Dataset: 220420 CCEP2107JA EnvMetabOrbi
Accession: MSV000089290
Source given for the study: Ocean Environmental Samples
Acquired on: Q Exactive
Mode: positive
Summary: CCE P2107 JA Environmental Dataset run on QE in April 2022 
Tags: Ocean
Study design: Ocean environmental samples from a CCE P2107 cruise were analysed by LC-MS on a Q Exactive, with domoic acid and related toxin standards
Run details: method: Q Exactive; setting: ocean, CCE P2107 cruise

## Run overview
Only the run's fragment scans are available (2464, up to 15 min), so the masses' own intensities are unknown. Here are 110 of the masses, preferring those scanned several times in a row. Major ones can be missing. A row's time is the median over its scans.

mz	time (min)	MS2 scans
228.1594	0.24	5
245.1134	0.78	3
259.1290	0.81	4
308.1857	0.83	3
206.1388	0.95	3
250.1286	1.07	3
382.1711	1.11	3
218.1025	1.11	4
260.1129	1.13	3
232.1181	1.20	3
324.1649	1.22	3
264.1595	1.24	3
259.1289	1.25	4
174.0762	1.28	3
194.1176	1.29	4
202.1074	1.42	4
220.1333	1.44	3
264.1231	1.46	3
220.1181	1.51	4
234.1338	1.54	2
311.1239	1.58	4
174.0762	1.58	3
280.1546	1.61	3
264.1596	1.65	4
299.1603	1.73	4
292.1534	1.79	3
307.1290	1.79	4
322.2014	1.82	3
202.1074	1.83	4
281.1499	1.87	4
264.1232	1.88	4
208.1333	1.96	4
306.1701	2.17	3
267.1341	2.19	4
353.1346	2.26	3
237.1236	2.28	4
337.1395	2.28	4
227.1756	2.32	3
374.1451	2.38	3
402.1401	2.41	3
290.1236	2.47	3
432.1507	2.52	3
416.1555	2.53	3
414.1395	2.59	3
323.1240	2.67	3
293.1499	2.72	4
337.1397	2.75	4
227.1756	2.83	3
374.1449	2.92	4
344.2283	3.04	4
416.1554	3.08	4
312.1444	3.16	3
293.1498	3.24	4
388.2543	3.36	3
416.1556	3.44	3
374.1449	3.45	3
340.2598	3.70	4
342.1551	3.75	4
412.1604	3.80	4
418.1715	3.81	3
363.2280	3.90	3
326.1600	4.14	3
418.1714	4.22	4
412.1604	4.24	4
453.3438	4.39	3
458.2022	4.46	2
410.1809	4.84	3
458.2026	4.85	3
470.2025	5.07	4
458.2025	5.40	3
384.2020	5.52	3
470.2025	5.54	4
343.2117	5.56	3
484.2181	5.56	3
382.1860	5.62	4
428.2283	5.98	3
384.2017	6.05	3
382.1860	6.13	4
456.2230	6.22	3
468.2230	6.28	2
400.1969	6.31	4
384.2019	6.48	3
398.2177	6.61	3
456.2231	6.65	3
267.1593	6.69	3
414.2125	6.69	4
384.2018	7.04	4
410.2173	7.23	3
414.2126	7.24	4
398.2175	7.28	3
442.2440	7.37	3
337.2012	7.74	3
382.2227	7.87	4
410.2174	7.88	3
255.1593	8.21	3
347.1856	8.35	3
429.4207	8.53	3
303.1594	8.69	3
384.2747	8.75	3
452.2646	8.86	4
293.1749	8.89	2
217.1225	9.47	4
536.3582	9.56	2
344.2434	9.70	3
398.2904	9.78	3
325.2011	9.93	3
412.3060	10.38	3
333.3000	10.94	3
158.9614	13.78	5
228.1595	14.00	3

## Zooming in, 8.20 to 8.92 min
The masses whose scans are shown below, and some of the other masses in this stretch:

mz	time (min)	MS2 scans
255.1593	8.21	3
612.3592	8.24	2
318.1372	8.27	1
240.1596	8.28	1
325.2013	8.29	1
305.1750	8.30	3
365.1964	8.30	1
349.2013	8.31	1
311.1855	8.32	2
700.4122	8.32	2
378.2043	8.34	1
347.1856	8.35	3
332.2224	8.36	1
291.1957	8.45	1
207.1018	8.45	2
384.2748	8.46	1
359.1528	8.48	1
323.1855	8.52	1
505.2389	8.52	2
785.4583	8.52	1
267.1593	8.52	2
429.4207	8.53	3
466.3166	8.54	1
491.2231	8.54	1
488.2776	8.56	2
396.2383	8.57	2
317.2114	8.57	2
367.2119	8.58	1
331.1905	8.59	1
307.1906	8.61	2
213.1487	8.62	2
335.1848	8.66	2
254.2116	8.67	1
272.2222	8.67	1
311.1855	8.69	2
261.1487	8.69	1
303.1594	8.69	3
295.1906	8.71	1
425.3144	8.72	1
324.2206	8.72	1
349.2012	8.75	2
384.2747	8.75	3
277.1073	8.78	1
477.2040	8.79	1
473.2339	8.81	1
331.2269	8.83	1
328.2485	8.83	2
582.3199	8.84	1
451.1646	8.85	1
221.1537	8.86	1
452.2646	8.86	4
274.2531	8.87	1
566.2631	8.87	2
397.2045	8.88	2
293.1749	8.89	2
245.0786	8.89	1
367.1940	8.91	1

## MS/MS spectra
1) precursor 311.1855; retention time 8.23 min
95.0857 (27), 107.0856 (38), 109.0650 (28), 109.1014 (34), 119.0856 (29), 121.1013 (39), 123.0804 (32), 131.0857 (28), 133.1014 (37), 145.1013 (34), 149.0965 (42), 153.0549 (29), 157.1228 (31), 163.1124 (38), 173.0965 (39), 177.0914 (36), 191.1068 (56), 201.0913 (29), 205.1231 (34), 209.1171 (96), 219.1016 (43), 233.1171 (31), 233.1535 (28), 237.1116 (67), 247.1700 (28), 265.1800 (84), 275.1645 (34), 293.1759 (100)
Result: C17H27O5+; most likely C17H26O5 as [M+H]+. No structure assigned. Estimated probability 0.82.
Annotated peaks: 95.0857 C7H11+; 107.0856 C8H11+; 109.0650 C7H9O+; 109.1014 C8H13+; 119.0856 C9H11+; 121.1013 C9H13+; 123.0804 C8H11O+; 131.0857 C10H11+; 145.1013 C11H13+; 149.0965 C10H13O+; 153.0549 C8H9O3+; 157.1228 C9H17O2+; 163.1124 C11H15O+; 177.0914 C11H13O2+; 191.1068 C12H15O2+; 205.1231 C13H17O2+; 209.1171 C12H17O3+; 233.1171 C14H17O3+; 233.1535 C15H21O2+; 237.1116 C13H17O4+; 247.1700 C16H23O2+; 265.1800 C16H25O3+; 275.1645 C17H23O3+; 293.1759 C17H25O4+

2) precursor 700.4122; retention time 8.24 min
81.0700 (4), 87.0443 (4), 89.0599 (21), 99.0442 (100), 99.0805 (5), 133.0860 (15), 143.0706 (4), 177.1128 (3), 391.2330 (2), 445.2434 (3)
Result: C32H62NO15+; most likely C32H58O15 as [M+NH4]+. No structure assigned. Estimated probability 0.99. Class: Carboxylic acids and derivatives.
Annotated peaks: 89.0599 C4H9O2+; 99.0442 C5H7O2+; 99.0805 C6H11O+; 143.0706 C7H11O3+

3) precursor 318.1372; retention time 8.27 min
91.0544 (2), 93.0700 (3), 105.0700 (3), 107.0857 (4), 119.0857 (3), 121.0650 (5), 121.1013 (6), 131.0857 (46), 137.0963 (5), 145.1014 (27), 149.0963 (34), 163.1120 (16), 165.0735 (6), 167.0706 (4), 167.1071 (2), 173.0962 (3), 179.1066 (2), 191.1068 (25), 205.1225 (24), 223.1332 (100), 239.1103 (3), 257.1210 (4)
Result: Tentative composition C14H24NO5S+. Estimated probability 0.72.
Annotated peaks: 107.0857 C8H11+; 121.0650 C8H9O+; 121.1013 C9H13+; 131.0857 C10H11+; 137.0963 C9H13O+; 145.1014 C11H13+; 149.0963 C10H13O+; 163.1120 C11H15O+; 165.0735 C10H13S+; 167.0706 C9H11O3+; 191.1068 C12H15O2+; 205.1225 C13H17O2+; 223.1332 C13H19O3+

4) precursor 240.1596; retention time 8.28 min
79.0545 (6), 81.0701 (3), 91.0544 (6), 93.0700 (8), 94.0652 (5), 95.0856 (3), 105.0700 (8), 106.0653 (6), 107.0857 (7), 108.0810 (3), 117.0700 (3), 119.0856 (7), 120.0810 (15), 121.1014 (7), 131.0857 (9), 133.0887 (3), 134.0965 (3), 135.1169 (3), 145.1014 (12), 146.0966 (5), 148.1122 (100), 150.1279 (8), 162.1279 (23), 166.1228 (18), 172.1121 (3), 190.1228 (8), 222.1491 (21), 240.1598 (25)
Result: The ion is C13H22NO3+. Estimated probability 1.00.
Annotated peaks: 79.0545 C6H7+; 91.0544 C7H7+; 93.0700 C7H9+; 94.0652 C6H8N+; 105.0700 C8H9+; 106.0653 C7H8N+; 107.0857 C8H11+; 119.0856 C9H11+; 120.0810 C8H10N+; 121.1014 C9H13+; 131.0857 C10H11+; 145.1014 C11H13+; 146.0966 C10H12N+; 148.1122 C10H14N+; 150.1279 C10H16N+; 162.1279 C11H16N+; 166.1228 C10H16NO+; 190.1228 C12H16NO+; 222.1491 C13H20NO2+; 240.1598 C13H22NO3+ precursor

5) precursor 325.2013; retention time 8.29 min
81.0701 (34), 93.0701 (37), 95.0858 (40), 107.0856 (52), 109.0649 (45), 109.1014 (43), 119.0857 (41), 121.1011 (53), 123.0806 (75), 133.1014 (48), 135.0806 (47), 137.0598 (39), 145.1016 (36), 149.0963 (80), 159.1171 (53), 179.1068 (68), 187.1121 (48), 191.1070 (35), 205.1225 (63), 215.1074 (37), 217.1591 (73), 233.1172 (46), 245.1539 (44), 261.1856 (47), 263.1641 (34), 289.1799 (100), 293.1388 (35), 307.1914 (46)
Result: The ion is C18H29O5+. Estimated probability 1.00.
Annotated peaks: 81.0701 C6H9+; 93.0701 C7H9+; 95.0858 C7H11+; 107.0856 C8H11+; 109.0649 C7H9O+; 109.1014 C8H13+; 119.0857 C9H11+; 121.1011 C9H13+; 123.0806 C8H11O+; 135.0806 C9H11O+; 137.0598 C8H9O2+; 145.1016 C11H13+; 149.0963 C10H13O+; 159.1171 C12H15+; 179.1068 C11H15O2+; 191.1070 C12H15O2+; 205.1225 C13H17O2+; 217.1591 C15H21O+; 245.1539 C16H21O2+; 261.1856 C17H25O2+; 263.1641 C16H23O3+; 289.1799 C18H25O3+; 307.1914 C18H27O4+

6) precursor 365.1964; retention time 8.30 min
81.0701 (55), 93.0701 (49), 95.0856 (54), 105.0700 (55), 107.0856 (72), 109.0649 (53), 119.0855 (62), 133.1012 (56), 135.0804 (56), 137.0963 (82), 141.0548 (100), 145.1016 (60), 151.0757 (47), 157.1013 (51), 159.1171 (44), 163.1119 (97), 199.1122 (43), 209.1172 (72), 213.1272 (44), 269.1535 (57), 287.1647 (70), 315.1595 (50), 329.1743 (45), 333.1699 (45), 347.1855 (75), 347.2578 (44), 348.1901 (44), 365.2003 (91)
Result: The ion is C20H29O6+. Estimated probability 0.99.
Annotated peaks: 81.0701 C6H9+; 93.0701 C7H9+; 95.0856 C7H11+; 105.0700 C8H9+; 107.0856 C8H11+; 109.0649 C7H9O+; 119.0855 C9H11+; 135.0804 C9H11O+; 137.0963 C9H13O+; 141.0548 C7H9O3+; 145.1016 C11H13+; 151.0757 C9H11O2+; 157.1013 C12H13+; 159.1171 C12H15+; 163.1119 C11H15O+; 199.1122 C14H15O+; 209.1172 C12H17O3+; 213.1272 C15H17O+; 269.1535 C18H21O2+; 287.1647 C18H23O3+; 315.1595 C19H23O4+; 329.1743 C20H25O4+; 333.1699 C19H25O5+; 347.1855 C20H27O5+; 365.2003 C20H29O6+ precursor

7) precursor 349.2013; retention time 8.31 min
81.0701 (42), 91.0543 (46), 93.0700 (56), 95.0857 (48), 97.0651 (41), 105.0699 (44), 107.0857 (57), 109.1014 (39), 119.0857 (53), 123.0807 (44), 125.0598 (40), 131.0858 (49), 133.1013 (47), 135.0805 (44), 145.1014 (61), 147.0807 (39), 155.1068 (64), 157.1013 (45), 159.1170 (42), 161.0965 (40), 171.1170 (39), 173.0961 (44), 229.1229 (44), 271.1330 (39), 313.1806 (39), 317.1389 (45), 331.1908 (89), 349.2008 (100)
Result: C20H29O5+; most likely C20H28O5 as [M+H]+. No structure assigned. Estimated probability 0.80.
Annotated peaks: 81.0701 C6H9+; 91.0543 C7H7+; 93.0700 C7H9+; 95.0857 C7H11+; 97.0651 C6H9O+; 105.0699 C8H9+; 107.0857 C8H11+; 109.1014 C8H13+; 119.0857 C9H11+; 123.0807 C8H11O+; 125.0598 C7H9O2+; 131.0858 C10H11+; 135.0805 C9H11O+; 145.1014 C11H13+; 147.0807 C10H11O+; 155.1068 C9H15O2+; 157.1013 C12H13+; 159.1170 C12H15+; 161.0965 C11H13O+; 171.1170 C13H15+; 173.0961 C12H13O+; 229.1229 C15H17O2+; 271.1330 C17H19O3+; 313.1806 C20H25O3+; 331.1908 C20H27O4+; 349.2008 C20H29O5+ precursor

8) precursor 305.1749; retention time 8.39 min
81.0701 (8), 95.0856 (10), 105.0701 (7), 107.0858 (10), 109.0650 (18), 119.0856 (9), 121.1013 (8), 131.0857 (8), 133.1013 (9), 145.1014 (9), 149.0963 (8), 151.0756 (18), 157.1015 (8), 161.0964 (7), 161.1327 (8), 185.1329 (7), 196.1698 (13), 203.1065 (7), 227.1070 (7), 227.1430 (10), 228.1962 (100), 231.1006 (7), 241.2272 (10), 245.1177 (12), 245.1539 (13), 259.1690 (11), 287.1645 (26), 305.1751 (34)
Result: The ion is C18H25O4+. Estimated probability 1.00.
Annotated peaks: 81.0701 C6H9+; 95.0856 C7H11+; 105.0701 C8H9+; 107.0858 C8H11+; 109.0650 C7H9O+; 119.0856 C9H11+; 121.1013 C9H13+; 131.0857 C10H11+; 145.1014 C11H13+; 149.0963 C10H13O+; 151.0756 C9H11O2+; 157.1015 C12H13+; 161.0964 C11H13O+; 161.1327 C12H17+; 185.1329 C14H17+; 203.1065 C13H15O2+; 227.1070 C15H15O2+; 227.1430 C16H19O+; 245.1177 C15H17O3+; 245.1539 C16H21O2+; 259.1690 C17H23O2+; 287.1645 C18H23O3+; 305.1751 C18H25O4+ precursor

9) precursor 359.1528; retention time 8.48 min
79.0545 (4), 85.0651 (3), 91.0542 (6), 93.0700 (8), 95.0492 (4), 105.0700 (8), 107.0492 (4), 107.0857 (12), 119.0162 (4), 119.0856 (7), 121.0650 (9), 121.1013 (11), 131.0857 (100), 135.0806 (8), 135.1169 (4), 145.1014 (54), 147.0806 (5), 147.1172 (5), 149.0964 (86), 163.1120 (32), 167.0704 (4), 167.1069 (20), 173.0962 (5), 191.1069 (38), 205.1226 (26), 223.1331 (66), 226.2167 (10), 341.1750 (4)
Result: C17H27O6S+; most likely C17H26O6S as [M+H]+. No structure assigned. Estimated probability 0.75.
Annotated peaks: 79.0545 C6H7+; 91.0542 C7H7+; 93.0700 C7H9+; 105.0700 C8H9+; 107.0492 C7H7O+; 107.0857 C8H11+; 119.0856 C9H11+; 121.0650 C8H9O+; 121.1013 C9H13+; 131.0857 C10H11+; 135.0806 C9H11O+; 145.1014 C11H13+; 147.0806 C10H11O+; 147.1172 C11H15+; 149.0964 C10H13O+; 163.1120 C11H15O+; 167.0704 C9H11O3+; 167.1069 C10H15O2+; 173.0962 C12H13O+; 191.1069 C12H15O2+; 205.1226 C13H17O2+; 223.1331 C13H19O3+

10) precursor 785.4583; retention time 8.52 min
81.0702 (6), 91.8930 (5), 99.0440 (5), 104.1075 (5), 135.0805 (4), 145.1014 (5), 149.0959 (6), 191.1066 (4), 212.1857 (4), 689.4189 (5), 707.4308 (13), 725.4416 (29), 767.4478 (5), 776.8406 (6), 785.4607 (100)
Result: Neutral losses: H2O to 767.4478. By mass alone: 149.0959 C10H13O+, 145.1014 C11H13+, 135.0805 C9H11O+, 104.1075 C5H14NO+, 99.0440 C5H7O2+, 81.0702 C6H9+. Possible markers: 104.1075 (choline). Formula: undetermined. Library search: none.

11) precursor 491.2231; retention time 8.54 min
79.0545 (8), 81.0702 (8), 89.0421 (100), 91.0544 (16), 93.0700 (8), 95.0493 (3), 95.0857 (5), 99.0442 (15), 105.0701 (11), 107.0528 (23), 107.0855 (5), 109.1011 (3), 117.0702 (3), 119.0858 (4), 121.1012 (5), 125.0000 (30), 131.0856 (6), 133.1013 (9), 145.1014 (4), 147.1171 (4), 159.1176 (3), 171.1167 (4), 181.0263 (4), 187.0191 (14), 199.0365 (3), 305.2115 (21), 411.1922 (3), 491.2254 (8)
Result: By mass alone: 131.0856 C10H11+, 105.0701 C8H9+, 99.0442 C5H7O2+, 95.0857 C7H11+, 93.0700 C7H9+, 91.0544 C7H7+, 81.0702 C6H9+, 79.0545 C6H7+. Possible markers: 91.0544 (benzyl or tropylium). Formula: undetermined. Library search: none.

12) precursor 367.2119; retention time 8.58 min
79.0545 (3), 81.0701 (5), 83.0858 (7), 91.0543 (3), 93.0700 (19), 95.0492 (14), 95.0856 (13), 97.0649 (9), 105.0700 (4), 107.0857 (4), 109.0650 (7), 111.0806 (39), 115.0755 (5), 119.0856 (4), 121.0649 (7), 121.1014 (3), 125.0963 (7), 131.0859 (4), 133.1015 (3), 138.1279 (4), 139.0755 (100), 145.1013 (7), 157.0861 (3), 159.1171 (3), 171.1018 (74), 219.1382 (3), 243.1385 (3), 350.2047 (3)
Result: C20H31O6+; most likely C20H30O6 as [M+H]+. No structure assigned. Estimated probability 0.88.
Annotated peaks: 81.0701 C6H9+; 83.0858 C6H11+; 93.0700 C7H9+; 95.0492 C6H7O+; 95.0856 C7H11+; 97.0649 C6H9O+; 105.0700 C8H9+; 107.0857 C8H11+; 109.0650 C7H9O+; 111.0806 C7H11O+; 115.0755 C6H11O2+; 119.0856 C9H11+; 121.0649 C8H9O+; 125.0963 C8H13O+; 131.0859 C10H11+; 139.0755 C8H11O2+; 145.1013 C11H13+; 171.1018 C9H15O3+

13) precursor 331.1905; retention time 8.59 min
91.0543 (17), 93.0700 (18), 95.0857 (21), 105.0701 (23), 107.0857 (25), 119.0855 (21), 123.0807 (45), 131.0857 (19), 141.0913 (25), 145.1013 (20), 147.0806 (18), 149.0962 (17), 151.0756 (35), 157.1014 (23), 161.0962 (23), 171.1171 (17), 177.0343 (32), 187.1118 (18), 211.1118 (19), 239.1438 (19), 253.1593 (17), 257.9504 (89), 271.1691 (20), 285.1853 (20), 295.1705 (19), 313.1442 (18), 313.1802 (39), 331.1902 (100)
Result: The ion is C20H27O4+. Estimated probability 1.00.
Annotated peaks: 91.0543 C7H7+; 93.0700 C7H9+; 95.0857 C7H11+; 105.0701 C8H9+; 107.0857 C8H11+; 119.0855 C9H11+; 123.0807 C8H11O+; 131.0857 C10H11+; 141.0913 C8H13O2+; 145.1013 C11H13+; 147.0806 C10H11O+; 149.0962 C10H13O+; 151.0756 C9H11O2+; 157.1014 C12H13+; 161.0962 C11H13O+; 171.1171 C13H15+; 187.1118 C13H15O+; 211.1118 C15H15O+; 239.1438 C17H19O+; 253.1593 C18H21O+; 271.1691 C18H23O2+; 285.1853 C19H25O2+; 295.1705 C20H23O2+; 313.1802 C20H25O3+; 331.1902 C20H27O4+ precursor

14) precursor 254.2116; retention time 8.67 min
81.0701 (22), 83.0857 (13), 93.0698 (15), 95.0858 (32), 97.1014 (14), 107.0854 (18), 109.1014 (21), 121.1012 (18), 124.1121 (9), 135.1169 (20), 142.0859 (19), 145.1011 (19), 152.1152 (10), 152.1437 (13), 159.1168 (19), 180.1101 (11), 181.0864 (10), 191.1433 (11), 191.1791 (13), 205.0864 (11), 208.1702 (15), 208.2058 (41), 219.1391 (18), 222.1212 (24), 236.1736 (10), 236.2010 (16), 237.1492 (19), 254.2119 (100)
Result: The ion is C15H28NO2+. Estimated probability 1.00.
Annotated peaks: 81.0701 C6H9+; 83.0857 C6H11+; 93.0698 C7H9+; 95.0858 C7H11+; 97.1014 C7H13+; 107.0854 C8H11+; 109.1014 C8H13+; 121.1012 C9H13+; 135.1169 C10H15+; 152.1437 C10H18N+; 159.1168 C12H15+; 191.1433 C13H19O+; 191.1791 C14H23+; 208.1702 C13H22NO+; 208.2058 C14H26N+; 236.2010 C15H26NO+; 254.2119 C15H28NO2+ precursor

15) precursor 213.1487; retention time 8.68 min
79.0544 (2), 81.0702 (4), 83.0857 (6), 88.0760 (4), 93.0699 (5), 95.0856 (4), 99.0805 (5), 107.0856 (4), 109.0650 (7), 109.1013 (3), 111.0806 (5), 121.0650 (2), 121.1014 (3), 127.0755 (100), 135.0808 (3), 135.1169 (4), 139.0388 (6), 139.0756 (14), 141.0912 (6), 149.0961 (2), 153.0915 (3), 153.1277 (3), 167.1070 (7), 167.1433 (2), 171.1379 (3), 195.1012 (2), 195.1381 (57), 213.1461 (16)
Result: The ion is C12H21O3+. Estimated probability 1.00.
Annotated peaks: 81.0702 C6H9+; 83.0857 C6H11+; 93.0699 C7H9+; 99.0805 C6H11O+; 109.0650 C7H9O+; 111.0806 C7H11O+; 127.0755 C7H11O2+; 139.0756 C8H11O2+; 141.0912 C8H13O2+; 167.1070 C10H15O2+; 195.1381 C12H19O2+

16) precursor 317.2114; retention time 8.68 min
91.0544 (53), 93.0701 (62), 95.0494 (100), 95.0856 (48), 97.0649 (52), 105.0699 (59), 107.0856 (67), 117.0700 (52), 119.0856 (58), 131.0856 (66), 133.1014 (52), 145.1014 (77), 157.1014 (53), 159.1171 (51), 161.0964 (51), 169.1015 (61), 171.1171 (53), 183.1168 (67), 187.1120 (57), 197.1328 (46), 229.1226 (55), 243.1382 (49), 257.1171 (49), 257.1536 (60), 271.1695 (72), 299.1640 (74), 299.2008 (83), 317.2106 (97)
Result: The ion is C20H29O3+. Estimated probability 1.00.
Annotated peaks: 91.0544 C7H7+; 93.0701 C7H9+; 95.0494 C6H7O+; 95.0856 C7H11+; 97.0649 C6H9O+; 105.0699 C8H9+; 107.0856 C8H11+; 117.0700 C9H9+; 119.0856 C9H11+; 131.0856 C10H11+; 145.1014 C11H13+; 157.1014 C12H13+; 159.1171 C12H15+; 161.0964 C11H13O+; 169.1015 C13H13+; 171.1171 C13H15+; 183.1168 C14H15+; 187.1120 C13H15O+; 197.1328 C15H17+; 229.1226 C15H17O2+; 243.1382 C16H19O2+; 257.1536 C17H21O2+; 271.1695 C18H23O2+; 299.2008 C20H27O2+; 317.2106 C20H29O3+ precursor

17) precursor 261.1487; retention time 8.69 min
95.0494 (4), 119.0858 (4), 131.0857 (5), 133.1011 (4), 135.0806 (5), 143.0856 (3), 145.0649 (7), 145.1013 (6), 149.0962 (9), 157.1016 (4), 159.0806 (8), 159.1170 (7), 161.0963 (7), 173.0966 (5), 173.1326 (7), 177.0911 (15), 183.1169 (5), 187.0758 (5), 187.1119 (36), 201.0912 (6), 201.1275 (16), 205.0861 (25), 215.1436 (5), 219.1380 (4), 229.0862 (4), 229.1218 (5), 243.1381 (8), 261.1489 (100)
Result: The ion is C16H21O3+. Estimated probability 1.00.
Annotated peaks: 95.0494 C6H7O+; 119.0858 C9H11+; 131.0857 C10H11+; 135.0806 C9H11O+; 143.0856 C11H11+; 145.0649 C10H9O+; 145.1013 C11H13+; 149.0962 C10H13O+; 157.1016 C12H13+; 159.0806 C11H11O+; 159.1170 C12H15+; 161.0963 C11H13O+; 173.0966 C12H13O+; 173.1326 C13H17+; 177.0911 C11H13O2+; 183.1169 C14H15+; 187.0758 C12H11O2+; 187.1119 C13H15O+; 201.0912 C13H13O2+; 201.1275 C14H17O+; 205.0861 C12H13O3+; 215.1436 C15H19O+; 219.1380 C14H19O2+; 229.1218 C15H17O2+; 243.1381 C16H19O2+; 261.1489 C16H21O3+ precursor

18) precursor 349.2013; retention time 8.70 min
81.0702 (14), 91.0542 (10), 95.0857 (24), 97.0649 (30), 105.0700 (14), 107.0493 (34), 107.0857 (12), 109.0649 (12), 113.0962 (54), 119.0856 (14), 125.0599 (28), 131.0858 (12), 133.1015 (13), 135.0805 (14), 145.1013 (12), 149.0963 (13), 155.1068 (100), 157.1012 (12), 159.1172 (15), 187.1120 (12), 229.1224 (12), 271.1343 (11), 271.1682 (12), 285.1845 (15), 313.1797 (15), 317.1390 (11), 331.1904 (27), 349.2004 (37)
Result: The ion is C20H29O5+. Estimated probability 1.00.
Annotated peaks: 81.0702 C6H9+; 91.0542 C7H7+; 95.0857 C7H11+; 97.0649 C6H9O+; 105.0700 C8H9+; 107.0493 C7H7O+; 107.0857 C8H11+; 109.0649 C7H9O+; 113.0962 C7H13O+; 119.0856 C9H11+; 125.0599 C7H9O2+; 131.0858 C10H11+; 135.0805 C9H11O+; 145.1013 C11H13+; 149.0963 C10H13O+; 155.1068 C9H15O2+; 157.1012 C12H13+; 159.1172 C12H15+; 187.1120 C13H15O+; 229.1224 C15H17O2+; 285.1845 C19H25O2+; 313.1797 C20H25O3+; 331.1904 C20H27O4+; 349.2004 C20H29O5+ precursor

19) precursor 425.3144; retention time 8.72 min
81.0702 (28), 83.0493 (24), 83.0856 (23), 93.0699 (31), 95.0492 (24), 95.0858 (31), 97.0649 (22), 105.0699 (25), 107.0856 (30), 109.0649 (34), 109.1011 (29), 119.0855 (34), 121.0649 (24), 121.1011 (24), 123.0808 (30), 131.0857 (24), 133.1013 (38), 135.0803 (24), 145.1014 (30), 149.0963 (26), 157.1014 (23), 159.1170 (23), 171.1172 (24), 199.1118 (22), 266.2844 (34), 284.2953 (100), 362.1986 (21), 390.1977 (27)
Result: C20H46N2O5P+; most likely C20H45N2O5P as [M+H]+. No structure assigned. Estimated probability 0.88.
Annotated peaks: 81.0702 C6H9+; 83.0493 C5H7O+; 83.0856 C6H11+; 93.0699 C7H9+; 95.0492 C6H7O+; 95.0858 C7H11+; 97.0649 C6H9O+; 105.0699 C8H9+; 107.0856 C8H11+; 109.0649 C7H9O+; 109.1011 C8H13+; 119.0855 C9H11+; 121.0649 C8H9O+; 121.1011 C9H13+; 123.0808 C8H11O+; 131.0857 C10H11+; 135.0803 C9H11O+; 145.1014 C11H13+; 149.0963 C10H13O+; 157.1014 C12H13+; 159.1170 C12H15+; 171.1172 C13H15+; 199.1118 C14H15O+; 266.2844 C18H36N+; 284.2953 C18H38NO+
Ranked candidates for C20H45N2O5P [M+H]+: CCCCCCCCCCCCCCCC(O)C(N)COP(=O)(O)OCCN (in silico): 0.10; other: 0.90

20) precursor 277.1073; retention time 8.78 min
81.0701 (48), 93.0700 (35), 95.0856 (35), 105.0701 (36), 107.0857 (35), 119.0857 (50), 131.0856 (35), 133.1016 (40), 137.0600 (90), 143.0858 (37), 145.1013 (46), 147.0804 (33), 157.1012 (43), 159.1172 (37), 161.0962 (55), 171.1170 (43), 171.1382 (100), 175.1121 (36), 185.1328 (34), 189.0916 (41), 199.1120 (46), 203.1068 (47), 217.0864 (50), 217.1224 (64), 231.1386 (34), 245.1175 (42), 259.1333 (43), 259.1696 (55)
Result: Tentative composition C15H17O5+. Estimated probability 0.73.
Annotated peaks: 81.0701 C6H9+; 93.0700 C7H9+; 95.0856 C7H11+; 105.0701 C8H9+; 107.0857 C8H11+; 119.0857 C9H11+; 131.0856 C10H11+; 137.0600 C8H9O2+; 143.0858 C11H11+; 145.1013 C11H13+; 147.0804 C10H11O+; 157.1012 C12H13+; 159.1172 C12H15+; 161.0962 C11H13O+; 171.1170 C13H15+; 175.1121 C12H15O+; 189.0916 C12H13O2+; 199.1120 C14H15O+; 203.1068 C13H15O2+; 217.0864 C13H13O3+

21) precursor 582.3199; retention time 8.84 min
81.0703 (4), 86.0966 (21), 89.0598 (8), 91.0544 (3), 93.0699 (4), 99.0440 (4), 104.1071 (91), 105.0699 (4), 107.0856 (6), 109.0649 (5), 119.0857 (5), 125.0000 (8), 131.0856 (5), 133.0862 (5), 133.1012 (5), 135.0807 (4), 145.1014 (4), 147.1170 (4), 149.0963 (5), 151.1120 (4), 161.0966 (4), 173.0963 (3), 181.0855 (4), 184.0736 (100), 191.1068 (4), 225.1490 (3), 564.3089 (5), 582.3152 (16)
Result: Tentative composition C30H49NO8P+. Estimated probability 0.76. Class: Glycerophospholipids.
Annotated peaks: 86.0966 C5H12N+; 93.0699 C7H9+; 99.0440 C5H7O2+; 104.1071 C5H14NO+; 107.0856 C8H11+; 109.0649 C7H9O+; 119.0857 C9H11+; 125.0000 C2H6O4P+; 131.0856 C10H11+; 149.0963 C10H13O+; 151.1120 C10H15O+; 161.0966 C11H13O+; 184.0736 C5H15NO4P+; 564.3089 C30H47NO7P+; 582.3152 C30H49NO8P+ precursor

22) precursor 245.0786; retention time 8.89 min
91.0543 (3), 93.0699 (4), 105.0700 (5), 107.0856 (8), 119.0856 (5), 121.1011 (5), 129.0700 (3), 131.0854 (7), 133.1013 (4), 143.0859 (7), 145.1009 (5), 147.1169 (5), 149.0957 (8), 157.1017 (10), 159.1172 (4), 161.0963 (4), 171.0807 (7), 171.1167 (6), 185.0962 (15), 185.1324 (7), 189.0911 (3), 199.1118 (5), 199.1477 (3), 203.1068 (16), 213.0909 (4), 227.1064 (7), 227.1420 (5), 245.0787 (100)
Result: Tentative composition C12H14NaO4+. Estimated probability 0.85.
Annotated peaks: 91.0543 C7H7+; 93.0699 C7H9+; 105.0700 C8H9+; 107.0856 C8H11+; 119.0856 C9H11+; 121.1011 C9H13+; 129.0700 C10H9+; 131.0854 C10H11+; 143.0859 C11H11+; 149.0957 C10H13O+; 161.0963 C11H13O+; 171.0807 C12H11O+; 245.0787 C12H14NaO4+ precursor

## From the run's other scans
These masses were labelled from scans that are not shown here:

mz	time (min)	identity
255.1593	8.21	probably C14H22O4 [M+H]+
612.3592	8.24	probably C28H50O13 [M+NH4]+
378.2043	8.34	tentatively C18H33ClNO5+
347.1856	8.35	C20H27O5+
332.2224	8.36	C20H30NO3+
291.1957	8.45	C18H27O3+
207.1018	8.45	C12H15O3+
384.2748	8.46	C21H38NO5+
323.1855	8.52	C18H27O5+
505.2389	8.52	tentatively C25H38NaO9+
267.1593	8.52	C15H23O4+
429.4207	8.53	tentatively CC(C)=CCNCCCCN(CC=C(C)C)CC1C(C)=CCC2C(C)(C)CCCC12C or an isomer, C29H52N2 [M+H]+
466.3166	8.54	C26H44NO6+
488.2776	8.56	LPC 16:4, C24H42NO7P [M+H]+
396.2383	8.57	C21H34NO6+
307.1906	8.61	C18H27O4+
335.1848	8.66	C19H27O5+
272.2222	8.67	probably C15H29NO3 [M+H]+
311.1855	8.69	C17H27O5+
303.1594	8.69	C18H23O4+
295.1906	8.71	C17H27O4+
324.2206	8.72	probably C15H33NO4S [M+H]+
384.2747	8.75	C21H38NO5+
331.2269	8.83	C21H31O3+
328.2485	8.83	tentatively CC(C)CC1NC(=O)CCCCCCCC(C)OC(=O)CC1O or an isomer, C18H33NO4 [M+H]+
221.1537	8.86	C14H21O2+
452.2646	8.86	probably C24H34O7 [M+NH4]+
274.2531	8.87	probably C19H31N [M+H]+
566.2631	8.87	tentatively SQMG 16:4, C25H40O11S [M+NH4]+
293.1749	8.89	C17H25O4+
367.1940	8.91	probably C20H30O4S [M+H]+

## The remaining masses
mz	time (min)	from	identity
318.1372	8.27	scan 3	tentatively C14H24NO5S+
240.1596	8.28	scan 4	C13H22NO3+
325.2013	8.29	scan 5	C18H29O5+
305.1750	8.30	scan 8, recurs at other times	C18H25O4+ (perhaps background, or a peak's tail)
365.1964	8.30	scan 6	C20H29O6+
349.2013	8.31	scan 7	probably C20H28O5 [M+H]+
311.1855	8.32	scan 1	probably C17H26O5 [M+H]+
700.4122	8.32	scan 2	probably C32H58O15 [M+NH4]+
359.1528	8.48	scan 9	probably C17H26O6S [M+H]+
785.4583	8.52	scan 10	unknown
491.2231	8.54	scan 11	unknown
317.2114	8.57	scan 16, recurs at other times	C20H29O3+ (perhaps background, or a peak's tail)
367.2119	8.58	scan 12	probably C20H30O6 [M+H]+
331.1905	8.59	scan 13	C20H27O4+
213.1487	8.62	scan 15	C12H21O3+
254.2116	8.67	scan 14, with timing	probably [M+H-H2O]+ of the molecule that gives 272.2222 (C15H29NO3)
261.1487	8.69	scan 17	C16H21O3+
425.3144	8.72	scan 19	probably C20H45N2O5P [M+H]+
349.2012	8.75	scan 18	C20H29O5+
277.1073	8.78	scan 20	tentatively C15H17O5+
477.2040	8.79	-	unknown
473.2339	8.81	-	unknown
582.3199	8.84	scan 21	tentatively C30H49NO8P+
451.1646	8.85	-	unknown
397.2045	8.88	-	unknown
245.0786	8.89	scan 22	tentatively C12H14NaO4+

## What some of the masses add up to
- At 8.67 min, 2 masses probably come from one molecule, C15H29NO3: 272.2222 [M+H]+ and 254.2116 [M+H-H2O]+.